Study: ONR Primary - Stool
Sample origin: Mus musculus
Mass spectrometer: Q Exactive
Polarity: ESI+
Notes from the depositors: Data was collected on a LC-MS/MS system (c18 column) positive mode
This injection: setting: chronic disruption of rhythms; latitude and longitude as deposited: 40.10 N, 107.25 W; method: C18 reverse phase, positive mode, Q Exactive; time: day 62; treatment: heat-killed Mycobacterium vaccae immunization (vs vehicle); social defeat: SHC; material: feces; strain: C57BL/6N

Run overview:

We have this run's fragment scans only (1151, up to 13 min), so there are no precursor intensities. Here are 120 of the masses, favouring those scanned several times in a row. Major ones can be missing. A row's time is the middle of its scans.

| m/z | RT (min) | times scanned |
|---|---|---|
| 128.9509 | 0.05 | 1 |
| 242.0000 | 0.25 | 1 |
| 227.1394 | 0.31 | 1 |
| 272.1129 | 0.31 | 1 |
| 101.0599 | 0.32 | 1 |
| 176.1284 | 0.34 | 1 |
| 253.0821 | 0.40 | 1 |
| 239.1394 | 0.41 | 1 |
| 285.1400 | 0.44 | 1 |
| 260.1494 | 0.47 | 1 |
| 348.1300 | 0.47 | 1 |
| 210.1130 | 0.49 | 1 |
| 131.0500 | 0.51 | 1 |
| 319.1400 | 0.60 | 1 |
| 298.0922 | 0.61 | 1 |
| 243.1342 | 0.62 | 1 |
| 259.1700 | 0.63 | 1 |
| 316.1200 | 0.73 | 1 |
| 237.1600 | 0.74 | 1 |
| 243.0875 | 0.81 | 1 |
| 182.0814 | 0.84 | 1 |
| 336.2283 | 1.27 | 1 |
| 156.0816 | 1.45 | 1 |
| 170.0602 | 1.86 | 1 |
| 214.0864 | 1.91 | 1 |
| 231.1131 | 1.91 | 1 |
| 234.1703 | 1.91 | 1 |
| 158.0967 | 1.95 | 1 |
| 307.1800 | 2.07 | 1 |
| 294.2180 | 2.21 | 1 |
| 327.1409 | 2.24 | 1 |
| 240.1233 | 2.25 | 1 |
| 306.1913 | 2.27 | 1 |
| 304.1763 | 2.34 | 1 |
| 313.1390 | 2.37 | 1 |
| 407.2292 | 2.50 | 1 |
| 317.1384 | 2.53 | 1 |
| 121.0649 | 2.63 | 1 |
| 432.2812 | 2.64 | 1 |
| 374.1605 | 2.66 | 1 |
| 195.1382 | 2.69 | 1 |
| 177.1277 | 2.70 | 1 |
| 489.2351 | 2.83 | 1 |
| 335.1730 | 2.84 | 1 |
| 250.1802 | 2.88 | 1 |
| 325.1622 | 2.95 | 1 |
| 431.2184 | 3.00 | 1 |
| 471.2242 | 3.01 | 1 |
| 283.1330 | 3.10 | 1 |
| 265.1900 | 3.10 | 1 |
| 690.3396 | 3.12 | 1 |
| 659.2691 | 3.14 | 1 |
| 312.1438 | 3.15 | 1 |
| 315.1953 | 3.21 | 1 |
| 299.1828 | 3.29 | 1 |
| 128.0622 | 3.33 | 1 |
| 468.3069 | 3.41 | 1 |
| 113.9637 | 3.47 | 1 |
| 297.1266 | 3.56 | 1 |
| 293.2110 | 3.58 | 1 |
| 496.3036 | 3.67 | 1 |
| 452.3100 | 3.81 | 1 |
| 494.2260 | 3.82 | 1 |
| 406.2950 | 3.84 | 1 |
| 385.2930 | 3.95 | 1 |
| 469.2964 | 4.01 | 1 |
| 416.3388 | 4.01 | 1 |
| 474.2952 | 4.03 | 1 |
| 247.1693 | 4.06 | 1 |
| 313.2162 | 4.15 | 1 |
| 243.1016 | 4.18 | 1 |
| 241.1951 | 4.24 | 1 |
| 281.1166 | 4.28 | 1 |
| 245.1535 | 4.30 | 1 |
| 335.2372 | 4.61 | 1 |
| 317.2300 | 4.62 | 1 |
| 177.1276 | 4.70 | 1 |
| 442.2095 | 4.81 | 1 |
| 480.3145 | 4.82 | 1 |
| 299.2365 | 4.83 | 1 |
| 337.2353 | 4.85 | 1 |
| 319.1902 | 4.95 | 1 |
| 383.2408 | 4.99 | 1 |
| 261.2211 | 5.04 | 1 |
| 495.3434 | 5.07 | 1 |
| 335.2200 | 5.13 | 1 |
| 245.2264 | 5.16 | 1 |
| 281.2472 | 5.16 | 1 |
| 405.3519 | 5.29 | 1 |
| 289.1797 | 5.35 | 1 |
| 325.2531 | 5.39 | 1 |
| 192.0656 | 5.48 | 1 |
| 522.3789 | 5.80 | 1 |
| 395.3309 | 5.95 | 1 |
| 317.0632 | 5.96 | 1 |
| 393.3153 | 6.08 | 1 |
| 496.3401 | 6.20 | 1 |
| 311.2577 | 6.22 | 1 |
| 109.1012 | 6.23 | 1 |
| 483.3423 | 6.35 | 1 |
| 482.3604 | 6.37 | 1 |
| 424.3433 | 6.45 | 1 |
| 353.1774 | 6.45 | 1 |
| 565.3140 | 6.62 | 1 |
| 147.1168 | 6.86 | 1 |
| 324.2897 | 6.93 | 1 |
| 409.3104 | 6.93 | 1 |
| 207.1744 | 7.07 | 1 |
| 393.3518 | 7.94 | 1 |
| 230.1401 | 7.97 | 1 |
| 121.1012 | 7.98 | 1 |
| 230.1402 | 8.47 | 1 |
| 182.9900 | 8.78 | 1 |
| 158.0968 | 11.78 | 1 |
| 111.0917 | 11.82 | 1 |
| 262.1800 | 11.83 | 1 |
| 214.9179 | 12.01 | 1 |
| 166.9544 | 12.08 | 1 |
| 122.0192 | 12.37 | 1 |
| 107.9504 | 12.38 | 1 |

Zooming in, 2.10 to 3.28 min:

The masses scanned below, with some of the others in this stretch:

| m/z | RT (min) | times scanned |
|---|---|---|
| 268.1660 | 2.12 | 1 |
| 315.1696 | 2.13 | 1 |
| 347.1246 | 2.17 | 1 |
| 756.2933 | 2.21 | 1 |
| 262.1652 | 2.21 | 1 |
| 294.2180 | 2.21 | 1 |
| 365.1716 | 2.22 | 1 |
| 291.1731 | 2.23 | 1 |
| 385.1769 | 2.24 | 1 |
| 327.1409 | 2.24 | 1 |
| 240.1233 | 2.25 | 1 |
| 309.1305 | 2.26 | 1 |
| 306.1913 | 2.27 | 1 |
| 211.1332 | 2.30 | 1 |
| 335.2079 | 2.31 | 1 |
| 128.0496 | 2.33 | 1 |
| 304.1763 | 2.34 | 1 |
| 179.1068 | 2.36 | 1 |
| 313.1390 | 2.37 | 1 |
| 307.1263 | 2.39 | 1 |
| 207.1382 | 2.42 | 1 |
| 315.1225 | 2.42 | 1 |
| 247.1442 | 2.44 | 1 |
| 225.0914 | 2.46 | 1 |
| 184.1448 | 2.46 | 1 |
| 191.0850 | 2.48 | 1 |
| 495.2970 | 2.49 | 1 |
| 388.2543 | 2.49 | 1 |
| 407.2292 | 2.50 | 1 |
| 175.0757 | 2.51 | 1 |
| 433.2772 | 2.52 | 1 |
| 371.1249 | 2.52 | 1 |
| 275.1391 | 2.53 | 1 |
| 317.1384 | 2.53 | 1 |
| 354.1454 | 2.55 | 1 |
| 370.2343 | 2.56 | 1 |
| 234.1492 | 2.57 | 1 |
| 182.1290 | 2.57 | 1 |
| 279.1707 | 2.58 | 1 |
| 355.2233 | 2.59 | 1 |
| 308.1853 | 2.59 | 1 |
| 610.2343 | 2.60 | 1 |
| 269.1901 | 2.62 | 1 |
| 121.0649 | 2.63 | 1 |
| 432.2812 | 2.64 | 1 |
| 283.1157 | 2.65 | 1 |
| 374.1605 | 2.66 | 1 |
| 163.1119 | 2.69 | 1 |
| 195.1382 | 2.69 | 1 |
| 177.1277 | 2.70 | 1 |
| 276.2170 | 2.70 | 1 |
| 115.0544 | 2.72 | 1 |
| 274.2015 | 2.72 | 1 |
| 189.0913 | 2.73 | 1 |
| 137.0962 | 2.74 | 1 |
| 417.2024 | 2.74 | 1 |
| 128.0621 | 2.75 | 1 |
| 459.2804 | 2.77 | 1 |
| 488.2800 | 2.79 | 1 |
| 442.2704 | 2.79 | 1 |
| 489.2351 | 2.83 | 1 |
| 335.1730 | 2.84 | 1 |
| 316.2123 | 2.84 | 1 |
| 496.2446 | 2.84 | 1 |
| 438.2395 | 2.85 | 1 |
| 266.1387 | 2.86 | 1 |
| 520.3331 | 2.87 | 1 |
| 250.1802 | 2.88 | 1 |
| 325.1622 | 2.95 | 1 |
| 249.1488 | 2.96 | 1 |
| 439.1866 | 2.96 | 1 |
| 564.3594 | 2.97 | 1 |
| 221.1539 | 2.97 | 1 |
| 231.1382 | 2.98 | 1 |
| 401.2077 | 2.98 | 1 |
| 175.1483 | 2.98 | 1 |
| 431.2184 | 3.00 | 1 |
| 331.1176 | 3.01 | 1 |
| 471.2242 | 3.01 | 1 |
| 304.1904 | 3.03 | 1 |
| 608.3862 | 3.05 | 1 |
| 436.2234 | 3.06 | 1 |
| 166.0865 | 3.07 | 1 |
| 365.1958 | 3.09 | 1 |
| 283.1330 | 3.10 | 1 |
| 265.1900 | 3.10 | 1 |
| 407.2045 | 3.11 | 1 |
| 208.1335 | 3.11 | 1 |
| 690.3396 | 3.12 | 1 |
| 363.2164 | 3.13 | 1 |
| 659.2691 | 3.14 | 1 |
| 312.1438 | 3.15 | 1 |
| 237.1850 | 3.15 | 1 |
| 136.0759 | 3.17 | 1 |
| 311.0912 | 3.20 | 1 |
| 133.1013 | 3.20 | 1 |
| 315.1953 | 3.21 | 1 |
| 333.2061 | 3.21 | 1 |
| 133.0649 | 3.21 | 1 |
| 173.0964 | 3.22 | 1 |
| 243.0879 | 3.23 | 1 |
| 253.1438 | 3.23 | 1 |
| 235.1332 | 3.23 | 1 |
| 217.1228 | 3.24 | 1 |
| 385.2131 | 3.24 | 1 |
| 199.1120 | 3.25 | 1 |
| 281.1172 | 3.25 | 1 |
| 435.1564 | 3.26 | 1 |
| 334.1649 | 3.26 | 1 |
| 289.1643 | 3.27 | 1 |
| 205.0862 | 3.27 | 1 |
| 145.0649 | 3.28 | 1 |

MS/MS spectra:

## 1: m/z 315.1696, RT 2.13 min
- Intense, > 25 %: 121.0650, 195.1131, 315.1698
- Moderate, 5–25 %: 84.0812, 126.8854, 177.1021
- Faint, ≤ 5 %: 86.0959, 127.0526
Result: The ion is C18H23N2O3+.
Peak formulas, by exact mass:
- 315.1698 = precursor
- 195.1131 = C10H15N2O2+
- 177.1021 = C10H13N2O+
- 121.0650 = C8H9O+
- 86.0959 = C5H12N+
- 84.0812 = C5H10N+

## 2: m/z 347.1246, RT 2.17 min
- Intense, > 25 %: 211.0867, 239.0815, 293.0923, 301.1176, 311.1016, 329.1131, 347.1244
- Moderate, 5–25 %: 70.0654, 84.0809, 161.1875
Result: C17H19N2O6+; most likely C17H18N2O6 as [M+H]+. No structure assigned. Likely class: Harmala alkaloids.
Chance of each structure for C17H18N2O6 [M+H]+:
- 13% O=C(O)c1cc2c([nH]c3ccccc32)c(C(O)CC(O)C(O)CO)n1 (in silico)
- 4% O=C(O)C(O)CC(O)C(O)C(O)c1nccc2c1[nH]c1ccccc12 (in silico)
- 83% something else
Peak formulas, by exact mass:
- 347.1244 = precursor
- 329.1131 = C17H17N2O5+ (H2O lost)
- 301.1176 = C16H17N2O4+ (CH2O2 lost)
- 293.0923 = C17H13N2O3+ (3 H2O lost)
- 239.0815 = C14H11N2O2+
- 211.0867 = C13H11N2O+
- 84.0809 = C5H10N+
- 70.0654 = C4H8N+

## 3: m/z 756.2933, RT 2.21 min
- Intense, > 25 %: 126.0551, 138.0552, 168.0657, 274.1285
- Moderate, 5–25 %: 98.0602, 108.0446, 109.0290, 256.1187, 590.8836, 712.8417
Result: Low-mass fragments fit 168.0657 C8H10NO3+, 138.0552 C7H8NO2+, 126.0551 C6H8NO2+, 109.0290 C6H5O2+, 108.0446 C6H6NO+, 98.0602 C5H8NO+. No formula scored well. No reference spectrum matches.

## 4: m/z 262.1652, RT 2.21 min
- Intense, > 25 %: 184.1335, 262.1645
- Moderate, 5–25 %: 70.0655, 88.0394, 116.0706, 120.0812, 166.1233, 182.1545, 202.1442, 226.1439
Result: C12H24NO5+; most likely C12H23NO5 as [M+H]+. No structure assigned.
Peak formulas, by exact mass:
- 262.1645 = precursor
- 226.1439 = C12H20NO3+ (2 H2O lost)
- 202.1442 = C10H20NO3+ (C2H4O2 lost)
- 184.1335 = C10H18NO2+ (C2H6O3 lost)
- 182.1545 = C11H20NO+ (CH4O4 lost)
- 166.1233 = C10H16NO+
- 120.0812 = C8H10N+
- 116.0706 = C5H10NO2+
- 88.0394 = C3H6NO2+
- 70.0655 = C4H8N+

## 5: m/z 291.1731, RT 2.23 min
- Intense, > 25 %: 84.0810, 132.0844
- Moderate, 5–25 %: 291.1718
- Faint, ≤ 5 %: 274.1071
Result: C13H27N2O3S+; most likely C13H26N2O3S as [M+H]+. No structure assigned. Likely class: Carboxylic acids and derivatives.
Peak formulas, by exact mass:
- 291.1718 = precursor
- 132.0844 = C6H14NS+
- 84.0810 = C5H10N+

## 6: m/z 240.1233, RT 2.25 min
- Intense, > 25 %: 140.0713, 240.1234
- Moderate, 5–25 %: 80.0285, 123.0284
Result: C12H18NO4+; most likely C12H17NO4 as [M+H]+. No structure assigned. This scan alone may not settle the call.
Chance of each structure for C12H17NO4 [M+H]+:
- 25% CCC(C(=O)O)N1C(=O)C2CCCCC2C1=O
- 75% something else
Peak formulas, by exact mass:
- 240.1234 = precursor
- 140.0713 = C7H10NO2+

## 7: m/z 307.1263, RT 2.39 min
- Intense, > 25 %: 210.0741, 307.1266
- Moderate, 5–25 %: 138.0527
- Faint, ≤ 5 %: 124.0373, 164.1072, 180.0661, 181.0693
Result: C13H20N2NaO5+; most likely C13H20N2O5 as [M+Na]+. No structure assigned.
Peak formulas, by exact mass:
- 307.1266 = precursor
- 210.0741 = C8H13NNaO4+ (C5H7NO lost)
- 180.0661 = C9H10NO3+
- 164.1072 = C10H14NO+
- 138.0527 = C5H9NNaO2+
- 124.0373 = C4H7NNaO2+

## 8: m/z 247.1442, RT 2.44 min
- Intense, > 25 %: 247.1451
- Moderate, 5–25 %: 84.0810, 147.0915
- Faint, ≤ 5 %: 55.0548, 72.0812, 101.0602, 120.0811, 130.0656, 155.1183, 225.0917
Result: The ion is C14H19N2O2+.
Peak formulas, by exact mass:
- 247.1451 = precursor
- 155.1183 = C8H15N2O+ (C6H4O lost)
- 147.0915 = C9H11N2+
- 130.0656 = C9H8N+
- 120.0811 = C8H10N+
- 101.0602 = C5H9O2+
- 84.0810 = C5H10N+
- 72.0812 = C4H10N+
- 55.0548 = C4H7+

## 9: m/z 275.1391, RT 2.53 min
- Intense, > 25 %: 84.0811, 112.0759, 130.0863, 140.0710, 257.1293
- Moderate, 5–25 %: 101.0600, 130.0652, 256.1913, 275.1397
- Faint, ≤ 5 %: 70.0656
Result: C15H19N2O3+; most likely C15H18N2O3 as [M+H]+. No structure assigned.
Chance of each structure for C15H18N2O3 [M+H]+:
- 10% O=C(O)CCCCNCC(=O)c1c[nH]c2ccccc12 (in silico)
- 90% something else
Peak formulas, by exact mass:
- 275.1397 = precursor
- 257.1293 = C15H17N2O2+ (H2O lost)
- 140.0710 = C7H10NO2+
- 130.0863 = C6H12NO2+
- 130.0652 = C9H8N+
- 112.0759 = C6H10NO+
- 101.0600 = C5H9O2+
- 84.0811 = C5H10N+
- 70.0656 = C4H8N+

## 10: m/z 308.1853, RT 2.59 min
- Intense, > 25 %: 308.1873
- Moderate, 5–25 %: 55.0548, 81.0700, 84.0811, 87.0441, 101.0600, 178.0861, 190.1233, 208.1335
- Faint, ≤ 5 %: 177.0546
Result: Tentative composition C17H26NO4+.
Peak formulas, by exact mass:
- 308.1873 = precursor
- 208.1335 = C12H18NO2+
- 190.1233 = C12H16NO+
- 178.0861 = C10H12NO2+
- 177.0546 = C10H9O3+
- 101.0600 = C5H9O2+
- 87.0441 = C4H7O2+
- 84.0811 = C5H10N+
- 81.0700 = C6H9+
- 55.0548 = C4H7+

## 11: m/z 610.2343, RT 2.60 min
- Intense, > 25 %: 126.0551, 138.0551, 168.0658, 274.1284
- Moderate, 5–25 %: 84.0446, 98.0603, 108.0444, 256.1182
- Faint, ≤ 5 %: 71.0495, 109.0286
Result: The ion is C25H40NO16+.
Peak formulas, by exact mass:
- 274.1284 = C12H20NO6+
- 256.1182 = C12H18NO5+
- 168.0658 = C8H10NO3+
- 138.0551 = C7H8NO2+
- 126.0551 = C6H8NO2+
- 108.0444 = C6H6NO+
- 98.0603 = C5H8NO+
- 84.0446 = C4H6NO+
- 71.0495 = C4H7O+

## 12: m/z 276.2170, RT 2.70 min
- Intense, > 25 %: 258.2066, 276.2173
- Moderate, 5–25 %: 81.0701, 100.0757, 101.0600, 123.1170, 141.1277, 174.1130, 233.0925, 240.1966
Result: C14H30NO4+; most likely C14H29NO4 as [M+H]+. No structure assigned.
Peak formulas, by exact mass:
- 276.2173 = precursor
- 258.2066 = C14H28NO3+ (H2O lost)
- 240.1966 = C14H26NO2+ (2 H2O lost)
- 174.1130 = C8H16NO3+
- 141.1277 = C9H17O+
- 123.1170 = C9H15+
- 101.0600 = C5H9O2+
- 100.0757 = C5H10NO+
- 81.0701 = C6H9+

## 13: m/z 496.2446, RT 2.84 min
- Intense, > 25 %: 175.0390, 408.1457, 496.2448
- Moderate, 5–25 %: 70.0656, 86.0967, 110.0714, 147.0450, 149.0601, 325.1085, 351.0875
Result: C27H34N3O6+; most likely C27H33N3O6 as [M+H]+. No structure assigned.
Chance of each structure for C27H33N3O6 [M+H]+:
- 9% COc1c2ccc(c1OC)Oc1cc(ccc1O)C=CC(=O)NCCCNCCCCNC(=O)C=C2
- 6% COc1ccc2cc1Oc1cc(cc(OC)c1O)C=CC(=O)NCCCCNCCCNC(=O)C=C2
- 4% COc1cc2ccc1Oc1cc(cc(OC)c1O)C=CC(=O)NCCCCNCCCNC(=O)C=C2 (in silico)
- 3% COc1cc2ccc1Oc1cc(cc(OC)c1O)C=CC(=O)NCCCNCCCCNC(=O)C=C2 (in silico)
- 78% something else
Peak formulas, by exact mass:
- 496.2448 = precursor
- 408.1457 = C23H22NO6+ (C4H12N2 lost)
- 351.0875 = C20H15O6+
- 325.1085 = C19H17O5+
- 175.0390 = C10H7O3+
- 149.0601 = C9H9O2+
- 147.0450 = C9H7O2+
- 110.0714 = C5H8N3+
- 86.0967 = C5H12N+
- 70.0656 = C4H8N+

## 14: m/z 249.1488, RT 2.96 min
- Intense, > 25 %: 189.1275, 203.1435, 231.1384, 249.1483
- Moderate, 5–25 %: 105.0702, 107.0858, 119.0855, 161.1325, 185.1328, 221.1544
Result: The ion is C15H21O3+. Likely class: Prenol lipids.
Peak formulas, by exact mass:
- 249.1483 = precursor
- 231.1384 = C15H19O2+ (H2O lost)
- 221.1544 = C14H21O2+ (CO lost)
- 203.1435 = C14H19O+ (CH2O2 lost)
- 189.1275 = C13H17O+ (C2H4O2 lost)
- 185.1328 = C14H17+ (CH2O2 + H2O lost)
- 161.1325 = C12H17+ (C3H4O3 lost)
- 119.0855 = C9H11+
- 107.0858 = C8H11+
- 105.0702 = C8H9+

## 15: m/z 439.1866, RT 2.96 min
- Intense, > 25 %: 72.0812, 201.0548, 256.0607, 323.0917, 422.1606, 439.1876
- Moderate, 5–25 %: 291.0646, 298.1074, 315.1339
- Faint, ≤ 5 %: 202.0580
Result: Tentative composition C24H27N2O6+.
Peak formulas, by exact mass:
- 439.1876 = precursor
- 422.1606 = C24H24NO6+ (NH3 lost)
- 323.0917 = C19H15O5+
- 315.1339 = C17H19N2O4+
- 298.1074 = C17H16NO4+
- 291.0646 = C18H11O4+
- 256.0607 = C14H10NO4+
- 201.0548 = C12H9O3+
- 72.0812 = C4H10N+

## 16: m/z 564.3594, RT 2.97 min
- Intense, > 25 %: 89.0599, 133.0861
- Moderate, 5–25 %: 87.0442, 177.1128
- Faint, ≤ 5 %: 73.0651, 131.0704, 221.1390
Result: Level 3: C24H50O13 | [M+NH4]+ | dodecaethylene glycol or isomer | OCCOCCOCCOCCOCCOCCOCCOCCOCCOCCOCCOCCO. Class: Organic oxygen compounds / Organooxygen compounds.
Peak formulas, by exact mass:
- 221.1390 = C10H21O5+
- 177.1128 = C8H17O4+
- 133.0861 = C6H13O3+
- 131.0704 = C6H11O3+
- 89.0599 = C4H9O2+
- 87.0442 = C4H7O2+
- 73.0651 = C4H9O+

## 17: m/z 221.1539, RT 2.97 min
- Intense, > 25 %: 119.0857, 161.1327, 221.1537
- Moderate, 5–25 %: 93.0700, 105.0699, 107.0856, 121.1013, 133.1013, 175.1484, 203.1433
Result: C14H21O2+; most likely C14H20O2 as [M+H]+. No structure assigned.
Peak formulas, by exact mass:
- 221.1537 = precursor
- 203.1433 = C14H19O+ (H2O lost)
- 175.1484 = C13H19+ (CH2O2 lost)
- 161.1327 = C12H17+ (C2H4O2 lost)
- 133.1013 = C10H13+ (C4H8O2 lost)
- 121.1013 = C9H13+
- 119.0857 = C9H11+
- 107.0856 = C8H11+
- 105.0699 = C8H9+
- 93.0700 = C7H9+

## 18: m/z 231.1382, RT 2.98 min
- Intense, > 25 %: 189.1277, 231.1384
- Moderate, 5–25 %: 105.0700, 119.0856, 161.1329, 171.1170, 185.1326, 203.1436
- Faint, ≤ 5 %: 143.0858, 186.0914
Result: The ion is C15H19O2+.
Peak formulas, by exact mass:
- 231.1384 = precursor
- 203.1436 = C14H19O+ (CO lost)
- 189.1277 = C13H17O+ (C2H2O lost)
- 185.1326 = C14H17+ (CH2O2 lost)
- 171.1170 = C13H15+ (C2H4O2 lost)
- 161.1329 = C12H17+ (C3H2O2 lost)
- 143.0858 = C11H11+ (C4H8O2 lost)
- 119.0856 = C9H11+
- 105.0700 = C8H9+

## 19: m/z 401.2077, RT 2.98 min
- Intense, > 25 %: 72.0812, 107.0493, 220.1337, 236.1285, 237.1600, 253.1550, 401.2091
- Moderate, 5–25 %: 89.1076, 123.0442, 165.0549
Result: C22H29N2O5+; most likely C22H28N2O5 as [M+H]+. No structure assigned. Likely class: Phenols.
Chance of each structure for C22H28N2O5 [M+H]+:
- 21% O=C(CCc1ccc(O)cc1)NCCCCNC(=O)CCc1ccc(O)c(O)c1 (in silico)
- 79% something else
Peak formulas, by exact mass:
- 401.2091 = precursor
- 253.1550 = C13H21N2O3+
- 237.1600 = C13H21N2O2+
- 236.1285 = C13H18NO3+
- 220.1337 = C13H18NO2+
- 165.0549 = C9H9O3+
- 123.0442 = C7H7O2+
- 107.0493 = C7H7O+
- 89.1076 = C4H13N2+
- 72.0812 = C4H10N+

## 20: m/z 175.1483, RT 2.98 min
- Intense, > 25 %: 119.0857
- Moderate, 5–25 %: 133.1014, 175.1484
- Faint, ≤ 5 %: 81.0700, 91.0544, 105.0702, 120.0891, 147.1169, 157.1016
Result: The ion is C13H19+.
Peak formulas, by exact mass:
- 175.1484 = precursor
- 133.1014 = C10H13+ (C3H6 lost)
- 119.0857 = C9H11+ (C4H8 lost)
- 105.0702 = C8H9+ (C5H10 lost)
- 91.0544 = C7H7+ (C6H12 lost)

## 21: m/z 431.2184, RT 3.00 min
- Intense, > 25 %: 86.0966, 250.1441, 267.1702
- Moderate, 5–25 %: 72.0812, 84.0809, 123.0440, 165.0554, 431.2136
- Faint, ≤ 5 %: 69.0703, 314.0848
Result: C23H31N2O6+; most likely C23H30N2O6 as [M+H]+. No structure assigned. Likely class: Phenols.
Chance of each structure for C23H30N2O6 [M+H]+:
- 20% O=C(CCc1ccc(O)c(O)c1)NCCCCCNC(=O)CCc1ccc(O)c(O)c1 (in silico)
- 80% something else
Peak formulas, by exact mass:
- 431.2136 = precursor
- 267.1702 = C14H23N2O3+
- 250.1441 = C14H20NO3+
- 165.0554 = C9H9O3+
- 123.0440 = C7H7O2+
- 86.0966 = C5H12N+
- 84.0809 = C5H10N+
- 72.0812 = C4H10N+
- 69.0703 = C5H9+

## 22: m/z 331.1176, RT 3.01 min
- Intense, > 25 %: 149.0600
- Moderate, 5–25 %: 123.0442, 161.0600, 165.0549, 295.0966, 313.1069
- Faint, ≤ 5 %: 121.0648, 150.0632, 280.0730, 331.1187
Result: C18H19O6+; most likely C18H18O6 as [M+H]+. No structure assigned. Likely class: Furanoid lignans.
Chance of each structure for C18H18O6 [M+H]+:
- 13% 3,4-bis[(3,4-dihydroxyphenyl)methyl]oxolan-2-one, O=C1OCC(Cc2ccc(O)c(O)c2)C1Cc1ccc(O)c(O)c1
- 6% O=C1OCC(Cc2cc(O)cc(O)c2)C1Cc1cc(O)cc(O)c1 (in silico)
- 81% something else
Peak formulas, by exact mass:
- 331.1187 = precursor
- 313.1069 = C18H17O5+ (H2O lost)
- 295.0966 = C18H15O4+ (2 H2O lost)
- 165.0549 = C9H9O3+
- 161.0600 = C10H9O2+
- 149.0600 = C9H9O2+
- 123.0442 = C7H7O2+

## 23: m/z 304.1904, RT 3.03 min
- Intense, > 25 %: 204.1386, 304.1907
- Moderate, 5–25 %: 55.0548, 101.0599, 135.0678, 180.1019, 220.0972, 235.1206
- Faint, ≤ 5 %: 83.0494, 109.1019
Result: The ion is C18H26NO3+.
Peak formulas, by exact mass:
- 304.1907 = precursor
- 235.1206 = C13H17NO3+•
- 220.0972 = C12H14NO3+ (C6H12 lost)
- 204.1386 = C13H18NO+
- 180.1019 = C10H14NO2+
- 135.0678 = C8H9NO+•
- 109.1019 = C8H13+
- 101.0599 = C5H9O2+
- 83.0494 = C5H7O+
- 55.0548 = C4H7+

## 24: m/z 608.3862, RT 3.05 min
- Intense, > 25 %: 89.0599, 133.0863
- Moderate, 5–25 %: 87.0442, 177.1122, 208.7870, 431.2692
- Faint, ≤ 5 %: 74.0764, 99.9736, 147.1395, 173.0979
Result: C26H54O14, seen as [M+NH4]+; assigned to HO-PEG13-OH, OCCOCCOCCOCCOCCOCCOCCOCCOCCOCCOCCOCCOCCO. Likely class: Organooxygen compounds.
Chance of each structure for C26H54O14 [M+NH4]+:
- 95% HO-PEG13-OH, OCCOCCOCCOCCOCCOCCOCCOCCOCCOCCOCCOCCOCCO
- 5% something else
Peak formulas, by exact mass:
- 177.1122 = C8H17O4+ (*CCOCCOCCOCCO)
- 133.0863 = C6H13O3+ (*CCOCCOCCO)
- 89.0599 = C4H9O2+ (*CCOCCO)
- 87.0442 = C4H7O2+

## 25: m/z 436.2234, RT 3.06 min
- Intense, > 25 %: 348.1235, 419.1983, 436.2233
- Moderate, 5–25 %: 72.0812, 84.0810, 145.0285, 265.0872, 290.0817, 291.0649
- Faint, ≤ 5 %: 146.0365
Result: C25H30N3O4+; most likely C25H29N3O4 as [M+H]+. No structure assigned.
Chance of each structure for C25H29N3O4 [M+H]+:
- 22% Cadabicine, O=C1C=Cc2ccc(O)c(c2)Oc2ccc(cc2)C=CC(=O)NCCCNCCCCN1
- 6% O=C1C=Cc2ccc(cc2)Oc2cc(ccc2O)C=CC(=O)NCCCNCCCCN1 (in silico)
- 72% something else
Peak formulas, by exact mass:
- 436.2233 = precursor
- 419.1983 = C25H27N2O4+ (NH3 lost)
- 348.1235 = C21H18NO4+ (C4H12N2 lost)
- 291.0649 = C18H11O4+
- 290.0817 = C18H12NO3+
- 265.0872 = C17H13O3+
- 145.0285 = C9H5O2+
- 84.0810 = C5H10N+
- 72.0812 = C4H10N+

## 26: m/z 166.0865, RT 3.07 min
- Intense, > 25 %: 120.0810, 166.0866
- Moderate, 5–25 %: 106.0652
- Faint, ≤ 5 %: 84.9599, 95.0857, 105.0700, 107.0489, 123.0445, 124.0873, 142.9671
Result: The ion is C9H12NO2+.
Chance of each structure for C9H8O2 [M+NH4]+:
- 23% Cinnamic acid, O=C(O)C=Cc1ccccc1
- 77% something else
Peak formulas, by exact mass:
- 166.0866 = precursor
- 123.0445 = C7H7O2+ (C2H5N lost)
- 120.0810 = C8H10N+ (CH2O2 lost)
- 106.0652 = C7H8N+ (C2H4O2 lost)

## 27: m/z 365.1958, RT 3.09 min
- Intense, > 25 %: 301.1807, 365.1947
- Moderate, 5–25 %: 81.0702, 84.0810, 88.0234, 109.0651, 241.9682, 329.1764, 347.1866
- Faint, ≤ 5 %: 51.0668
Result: Level 4: C20H28O6 | [M+H]+.
Peak formulas, by exact mass:
- 365.1947 = precursor
- 347.1866 = C20H27O5+ (H2O lost)
- 329.1764 = C20H25O4+ (2 H2O lost)
- 301.1807 = C19H25O3+ (CH2O2 + H2O lost)
- 109.0651 = C7H9O+
- 81.0702 = C6H9+

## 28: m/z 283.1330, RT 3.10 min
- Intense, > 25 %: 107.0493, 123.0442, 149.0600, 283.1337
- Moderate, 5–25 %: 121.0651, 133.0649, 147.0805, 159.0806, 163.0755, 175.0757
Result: The ion is C18H19O3+.
Peak formulas, by exact mass:
- 283.1337 = precursor
- 175.0757 = C11H11O2+
- 163.0755 = C10H11O2+
- 159.0806 = C11H11O+
- 149.0600 = C9H9O2+
- 147.0805 = C10H11O+
- 133.0649 = C9H9O+
- 123.0442 = C7H7O2+
- 121.0651 = C8H9O+
- 107.0493 = C7H7O+

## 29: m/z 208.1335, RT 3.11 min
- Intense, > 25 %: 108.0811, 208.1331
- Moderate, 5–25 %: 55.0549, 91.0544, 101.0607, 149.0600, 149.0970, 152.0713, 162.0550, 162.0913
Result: The ion is C12H18NO2+.
Peak formulas, by exact mass:
- 208.1331 = precursor
- 162.0913 = C10H12NO+ (C2H6O lost)
- 152.0713 = C8H10NO2+ (C4H8 lost)
- 149.0970 = C10H13O+ (C2H5NO lost)
- 149.0600 = C9H9O2+ (C3H9N lost)
- 108.0811 = C7H10N+
- 101.0607 = C5H9O2+
- 91.0544 = C7H7+
- 55.0549 = C4H7+

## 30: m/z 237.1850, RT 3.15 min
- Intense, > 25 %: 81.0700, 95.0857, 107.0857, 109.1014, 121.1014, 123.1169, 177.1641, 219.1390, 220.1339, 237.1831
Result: The ion is C15H25O2+.
Peak formulas, by exact mass:
- 237.1831 = precursor
- 177.1641 = C13H21+ (C2H4O2 lost)
- 123.1169 = C9H15+
- 121.1014 = C9H13+
- 109.1014 = C8H13+
- 107.0857 = C8H11+
- 95.0857 = C7H11+
- 81.0700 = C6H9+

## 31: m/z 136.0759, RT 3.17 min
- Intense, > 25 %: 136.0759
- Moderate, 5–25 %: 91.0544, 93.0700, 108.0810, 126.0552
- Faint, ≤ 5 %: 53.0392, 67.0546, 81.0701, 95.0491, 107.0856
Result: The ion is C8H10NO+.
Peak formulas, by exact mass:
- 136.0759 = precursor
- 108.0810 = C7H10N+ (CO lost)
- 95.0491 = C6H7O+ (C2H3N lost)
- 93.0700 = C7H9+ (HNCO lost)
- 91.0544 = C7H7+ (CH3NO lost)
- 81.0701 = C6H9+ (C2HNO lost)
- 67.0546 = C5H7+ (C3H3NO lost)
- 53.0392 = C4H5+ (C4H5NO lost)

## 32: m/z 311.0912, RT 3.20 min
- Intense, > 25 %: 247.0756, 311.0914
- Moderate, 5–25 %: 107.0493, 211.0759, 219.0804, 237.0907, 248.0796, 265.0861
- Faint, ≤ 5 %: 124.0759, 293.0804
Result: C18H15O5+; most likely C18H14O5 as [M+H]+. No structure assigned.
Peak formulas, by exact mass:
- 311.0914 = precursor
- 293.0804 = C18H13O4+ (H2O lost)
- 265.0861 = C17H13O3+ (CH2O2 lost)
- 247.0756 = C17H11O2+ (CH2O2 + H2O lost)
- 237.0907 = C16H13O2+ (C2H2O3 lost)
- 219.0804 = C16H11O+ (C2H4O4 lost)
- 211.0759 = C14H11O2+
- 107.0493 = C7H7O+

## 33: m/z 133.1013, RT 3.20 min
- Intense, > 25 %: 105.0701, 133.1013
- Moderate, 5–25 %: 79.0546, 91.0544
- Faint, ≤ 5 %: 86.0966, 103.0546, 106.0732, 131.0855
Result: The ion is C10H13+. May be an in-source fragment.
Peak formulas, by exact mass:
- 133.1013 = precursor
- 105.0701 = C8H9+ (C2H4 lost)
- 91.0544 = C7H7+ (C3H6 lost)
- 79.0546 = C6H7+ (C4H6 lost)

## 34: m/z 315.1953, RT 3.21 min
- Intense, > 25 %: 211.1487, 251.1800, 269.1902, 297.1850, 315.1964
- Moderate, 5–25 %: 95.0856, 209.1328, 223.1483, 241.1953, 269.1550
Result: The ion is C20H27O3+. Likely class: Prenol lipids.
Peak formulas, by exact mass:
- 315.1964 = precursor
- 297.1850 = C20H25O2+ (H2O lost)
- 269.1902 = C19H25O+ (CH2O2 lost)
- 269.1550 = C18H21O2+ (C2H6O lost)
- 251.1800 = C19H23+ (CH2O2 + H2O lost)
- 241.1953 = C18H25+ (C2H2O3 lost)
- 223.1483 = C17H19+ (C3H8O3 lost)
- 211.1487 = C16H19+
- 209.1328 = C16H17+
- 95.0856 = C7H11+

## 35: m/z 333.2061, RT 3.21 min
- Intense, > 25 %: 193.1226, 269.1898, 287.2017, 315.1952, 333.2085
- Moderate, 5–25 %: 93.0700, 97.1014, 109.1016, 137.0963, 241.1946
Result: C20H29O4+; most likely C20H28O4 as [M+H]+. No structure assigned. Likely class: Prenol lipids.
Chance of each structure for C20H28O4 [M+H]+:
- 44% Marrubiin, CC1CC2OC(=O)C3(C)CCCC(C)(C23)C1(O)CCc1ccoc1
- 13% pinusolidic acid, C=C1CCC2C(C)(C(=O)O)CCCC2(C)C1CCC1=CCOC1=O
- 6% Gibberellin A12, C=C1CC23CC1CCC2C1(C)CCCC(C)(C(=O)O)C1C3C(=O)O
- 6% C=C1C(=O)C23CCC4C(C)(C(=O)O)CCCC4(C)C2CCC1(O)C3
- 5% CC1CCC2C3(C)CCCC2(OC3=O)C1(C)CCC1=CC(=O)OC1
- 26% something else
Peak formulas, by exact mass:
- 333.2085 = precursor
- 315.1952 = C20H27O3+ (H2O lost)
- 287.2017 = C19H27O2+ (CH2O2 lost)
- 269.1898 = C19H25O+ (CH2O2 + H2O lost)
- 241.1946 = C18H25+ (C2H4O4 lost)
- 193.1226 = C12H17O2+
- 137.0963 = C9H13O+
- 109.1016 = C8H13+
- 97.1014 = C7H13+
- 93.0700 = C7H9+

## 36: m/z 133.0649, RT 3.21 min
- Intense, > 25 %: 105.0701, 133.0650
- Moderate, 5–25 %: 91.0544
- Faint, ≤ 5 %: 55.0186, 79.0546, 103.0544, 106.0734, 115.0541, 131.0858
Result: The ion is C9H9O+.
Peak formulas, by exact mass:
- 133.0650 = precursor
- 105.0701 = C8H9+ (CO lost)
- 91.0544 = C7H7+ (C2H2O lost)
- 79.0546 = C6H7+ (C3H2O lost)

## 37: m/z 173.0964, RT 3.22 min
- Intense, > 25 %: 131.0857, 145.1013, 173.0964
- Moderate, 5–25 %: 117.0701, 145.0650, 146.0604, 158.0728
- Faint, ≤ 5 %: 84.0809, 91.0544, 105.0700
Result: The ion is C12H13O+.
Peak formulas, by exact mass:
- 173.0964 = precursor
- 158.0728 = C11H10O+•
- 145.1013 = C11H13+ (CO lost)
- 145.0650 = C10H9O+ (C2H4 lost)
- 131.0857 = C10H11+ (C2H2O lost)
- 117.0701 = C9H9+ (C3H4O lost)
- 105.0700 = C8H9+ (C4H4O lost)
- 91.0544 = C7H7+ (C5H6O lost)

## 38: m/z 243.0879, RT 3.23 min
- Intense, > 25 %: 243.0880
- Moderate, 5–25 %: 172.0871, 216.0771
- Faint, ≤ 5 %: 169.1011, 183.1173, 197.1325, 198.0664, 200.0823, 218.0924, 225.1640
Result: C12H10N4O2, seen as [M+H]+; assigned to lumichrome, Cc1cc2nc3[nH]c(=O)[nH]c(=O)c3nc2cc1C. Likely class: Pteridines and derivatives.
Chance of each structure for C12H10N4O2 [M+H]+:
- 93% lumichrome, Cc1cc2nc3[nH]c(=O)[nH]c(=O)c3nc2cc1C
- 7% something else
Peak formulas, by exact mass:
- 243.0880 = precursor
- 216.0771 = C11H10N3O2+ (HCN lost)
- 200.0823 = C11H10N3O+ (HNCO lost)
- 198.0664 = C11H8N3O+ (CH3NO lost)
- 172.0871 = C10H10N3+ (C2HNO2 lost)

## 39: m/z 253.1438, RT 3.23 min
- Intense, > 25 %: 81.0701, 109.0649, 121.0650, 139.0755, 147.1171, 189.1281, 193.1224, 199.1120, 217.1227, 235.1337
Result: The ion is C14H21O4+.
Peak formulas, by exact mass:
- 235.1337 = C14H19O3+ (H2O lost)
- 217.1227 = C14H17O2+ (2 H2O lost)
- 199.1120 = C14H15O+ (3 H2O lost)
- 193.1224 = C12H17O2+ (C2H4O2 lost)
- 189.1281 = C13H17O+ (CH2O2 + H2O lost)
- 147.1171 = C11H15+
- 139.0755 = C8H11O2+
- 121.0650 = C8H9O+
- 109.0649 = C7H9O+
- 81.0701 = C6H9+

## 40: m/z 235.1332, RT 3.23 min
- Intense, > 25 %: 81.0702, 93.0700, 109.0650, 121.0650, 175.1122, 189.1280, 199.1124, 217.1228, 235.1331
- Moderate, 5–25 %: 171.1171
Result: The ion is C14H19O3+.
Peak formulas, by exact mass:
- 235.1331 = precursor
- 217.1228 = C14H17O2+ (H2O lost)
- 199.1124 = C14H15O+ (2 H2O lost)
- 189.1280 = C13H17O+ (CH2O2 lost)
- 175.1122 = C12H15O+ (C2H4O2 lost)
- 171.1171 = C13H15+ (CH2O2 + H2O lost)
- 121.0650 = C8H9O+
- 109.0650 = C7H9O+
- 93.0700 = C7H9+
- 81.0702 = C6H9+

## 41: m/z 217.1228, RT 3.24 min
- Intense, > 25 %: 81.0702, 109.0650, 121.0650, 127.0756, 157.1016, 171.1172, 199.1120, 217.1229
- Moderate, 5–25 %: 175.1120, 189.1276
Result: The ion is C14H17O2+.
Peak formulas, by exact mass:
- 217.1229 = precursor
- 199.1120 = C14H15O+ (H2O lost)
- 189.1276 = C13H17O+ (CO lost)
- 175.1120 = C12H15O+ (C2H2O lost)
- 171.1172 = C13H15+ (CH2O2 lost)
- 157.1016 = C12H13+ (C2H4O2 lost)
- 127.0756 = C7H11O2+ (C7H6 lost)
- 121.0650 = C8H9O+ (C6H8O lost)
- 109.0650 = C7H9O+
- 81.0702 = C6H9+

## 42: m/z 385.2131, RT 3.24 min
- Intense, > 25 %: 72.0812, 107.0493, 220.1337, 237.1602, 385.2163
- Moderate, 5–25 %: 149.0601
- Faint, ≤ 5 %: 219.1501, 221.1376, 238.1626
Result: The ion is C22H29N2O4+.
Peak formulas, by exact mass:
- 385.2163 = precursor
- 237.1602 = C13H21N2O2+
- 220.1337 = C13H18NO2+
- 219.1501 = C13H19N2O+
- 149.0601 = C9H9O2+
- 107.0493 = C7H7O+
- 72.0812 = C4H10N+

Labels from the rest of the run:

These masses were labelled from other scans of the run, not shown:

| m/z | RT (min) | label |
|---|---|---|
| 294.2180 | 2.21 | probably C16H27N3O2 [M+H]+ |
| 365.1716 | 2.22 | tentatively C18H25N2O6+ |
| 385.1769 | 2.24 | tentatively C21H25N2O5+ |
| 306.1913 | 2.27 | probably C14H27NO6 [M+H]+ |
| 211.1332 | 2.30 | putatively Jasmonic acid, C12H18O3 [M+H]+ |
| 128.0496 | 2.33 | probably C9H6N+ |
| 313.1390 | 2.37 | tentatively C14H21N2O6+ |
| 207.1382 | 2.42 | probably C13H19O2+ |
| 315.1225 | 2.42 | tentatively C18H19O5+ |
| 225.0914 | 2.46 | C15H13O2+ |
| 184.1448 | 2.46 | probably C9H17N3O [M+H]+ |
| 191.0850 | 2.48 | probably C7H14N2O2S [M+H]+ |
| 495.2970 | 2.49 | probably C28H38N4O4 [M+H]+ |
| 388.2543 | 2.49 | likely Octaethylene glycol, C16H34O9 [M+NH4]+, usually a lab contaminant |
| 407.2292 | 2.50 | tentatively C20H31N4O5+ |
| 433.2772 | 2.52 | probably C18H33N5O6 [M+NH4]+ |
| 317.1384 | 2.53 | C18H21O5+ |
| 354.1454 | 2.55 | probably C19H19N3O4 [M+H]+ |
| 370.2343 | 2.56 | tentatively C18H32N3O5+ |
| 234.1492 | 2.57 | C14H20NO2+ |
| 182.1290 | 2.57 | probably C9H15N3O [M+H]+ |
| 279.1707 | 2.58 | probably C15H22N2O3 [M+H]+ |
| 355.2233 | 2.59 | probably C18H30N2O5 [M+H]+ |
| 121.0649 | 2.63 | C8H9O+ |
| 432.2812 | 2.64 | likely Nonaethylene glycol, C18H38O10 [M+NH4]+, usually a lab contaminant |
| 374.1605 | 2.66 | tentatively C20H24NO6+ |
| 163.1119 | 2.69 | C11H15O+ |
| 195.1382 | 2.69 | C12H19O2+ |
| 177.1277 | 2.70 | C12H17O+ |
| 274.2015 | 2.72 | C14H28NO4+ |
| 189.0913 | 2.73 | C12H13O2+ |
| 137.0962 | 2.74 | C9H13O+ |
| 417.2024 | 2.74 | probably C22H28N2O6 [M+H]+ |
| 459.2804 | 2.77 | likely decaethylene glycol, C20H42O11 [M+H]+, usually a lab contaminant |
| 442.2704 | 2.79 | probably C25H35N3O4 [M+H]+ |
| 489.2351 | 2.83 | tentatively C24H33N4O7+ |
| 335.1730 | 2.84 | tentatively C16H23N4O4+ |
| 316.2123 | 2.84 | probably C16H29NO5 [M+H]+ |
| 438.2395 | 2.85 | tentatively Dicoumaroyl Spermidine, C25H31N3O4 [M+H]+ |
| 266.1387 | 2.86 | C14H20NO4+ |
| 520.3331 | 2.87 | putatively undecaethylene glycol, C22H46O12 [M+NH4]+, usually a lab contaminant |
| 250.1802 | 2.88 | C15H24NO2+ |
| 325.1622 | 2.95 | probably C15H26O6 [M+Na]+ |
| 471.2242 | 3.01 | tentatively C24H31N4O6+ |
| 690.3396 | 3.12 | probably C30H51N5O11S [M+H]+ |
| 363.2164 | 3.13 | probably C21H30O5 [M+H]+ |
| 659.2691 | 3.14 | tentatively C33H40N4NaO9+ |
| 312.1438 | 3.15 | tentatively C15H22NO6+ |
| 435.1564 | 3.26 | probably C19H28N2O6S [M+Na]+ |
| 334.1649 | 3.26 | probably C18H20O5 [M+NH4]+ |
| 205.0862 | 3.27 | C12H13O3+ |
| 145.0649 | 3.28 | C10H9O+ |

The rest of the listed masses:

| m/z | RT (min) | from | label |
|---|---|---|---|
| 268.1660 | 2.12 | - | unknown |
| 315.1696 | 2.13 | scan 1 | C18H23N2O3+ |
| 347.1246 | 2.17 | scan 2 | probably C17H18N2O6 [M+H]+ |
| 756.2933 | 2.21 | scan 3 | unknown |
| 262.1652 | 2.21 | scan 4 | probably C12H23NO5 [M+H]+ |
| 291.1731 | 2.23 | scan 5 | probably C13H26N2O3S [M+H]+ |
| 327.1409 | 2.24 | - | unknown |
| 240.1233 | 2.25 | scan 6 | probably C12H17NO4 [M+H]+ |
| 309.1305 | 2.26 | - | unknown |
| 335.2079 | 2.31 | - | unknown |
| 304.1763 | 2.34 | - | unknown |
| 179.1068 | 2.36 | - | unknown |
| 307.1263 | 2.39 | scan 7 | probably C13H20N2O5 [M+Na]+ |
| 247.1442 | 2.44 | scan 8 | C14H19N2O2+ |
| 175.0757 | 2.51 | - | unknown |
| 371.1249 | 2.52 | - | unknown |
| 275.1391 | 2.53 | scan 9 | probably C15H18N2O3 [M+H]+ |
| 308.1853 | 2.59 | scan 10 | tentatively C17H26NO4+ |
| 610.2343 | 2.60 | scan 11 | C25H40NO16+ |
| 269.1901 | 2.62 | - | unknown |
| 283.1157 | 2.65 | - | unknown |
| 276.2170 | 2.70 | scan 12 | probably C14H29NO4 [M+H]+ |
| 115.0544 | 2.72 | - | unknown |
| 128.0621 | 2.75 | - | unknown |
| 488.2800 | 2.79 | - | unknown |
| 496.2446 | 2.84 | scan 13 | probably C27H33N3O6 [M+H]+ |
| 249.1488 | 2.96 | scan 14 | C15H21O3+ |
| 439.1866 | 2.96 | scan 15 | tentatively C24H27N2O6+ |
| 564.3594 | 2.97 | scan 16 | tentatively dodecaethylene glycol or an isomer, C24H50O13 [M+NH4]+, usually a lab contaminant |
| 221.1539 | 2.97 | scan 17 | probably C14H20O2 [M+H]+ |
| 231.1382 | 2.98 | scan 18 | C15H19O2+ |
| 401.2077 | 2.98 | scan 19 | probably C22H28N2O5 [M+H]+ |
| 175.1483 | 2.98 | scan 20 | C13H19+ |
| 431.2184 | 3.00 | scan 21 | probably C23H30N2O6 [M+H]+ |
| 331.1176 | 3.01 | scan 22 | probably C18H18O6 [M+H]+ |
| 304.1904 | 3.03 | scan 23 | C18H26NO3+ |
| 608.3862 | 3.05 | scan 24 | HO-PEG13-OH, C26H54O14 [M+NH4]+, usually a lab contaminant |
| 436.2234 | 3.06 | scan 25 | probably C25H29N3O4 [M+H]+ |
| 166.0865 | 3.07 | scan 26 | C9H12NO2+ |
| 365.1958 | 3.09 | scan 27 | probably C20H28O6 [M+H]+ |
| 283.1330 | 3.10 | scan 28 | C18H19O3+ |
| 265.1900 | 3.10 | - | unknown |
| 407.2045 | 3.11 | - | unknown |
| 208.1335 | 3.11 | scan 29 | C12H18NO2+ |
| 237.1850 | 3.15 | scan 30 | C15H25O2+ |
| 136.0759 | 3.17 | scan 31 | C8H10NO+ |
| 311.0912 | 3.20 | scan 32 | probably C18H14O5 [M+H]+ |
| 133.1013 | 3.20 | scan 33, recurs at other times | C10H13+ (perhaps background, or a peak's tail) |
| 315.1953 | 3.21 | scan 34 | C20H27O3+ |
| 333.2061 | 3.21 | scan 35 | probably C20H28O4 [M+H]+ |
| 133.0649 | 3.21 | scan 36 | C9H9O+ |
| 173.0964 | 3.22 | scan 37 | C12H13O+ |
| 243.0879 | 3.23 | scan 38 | lumichrome, C12H10N4O2 [M+H]+ |
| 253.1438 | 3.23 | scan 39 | C14H21O4+ |
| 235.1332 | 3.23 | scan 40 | C14H19O3+ |
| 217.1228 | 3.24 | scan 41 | C14H17O2+ |
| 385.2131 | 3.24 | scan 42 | C22H29N2O4+ |
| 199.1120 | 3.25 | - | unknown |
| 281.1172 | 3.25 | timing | probably [M+H-2H2O]+ of the molecule that gives 334.1649 (C18H20O5) |
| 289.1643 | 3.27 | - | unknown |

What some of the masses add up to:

- At 3.26 min, 2 masses probably come from one molecule, C18H20O5: 334.1649 [M+NH4]+ and 281.1172 [M+H-2H2O]+.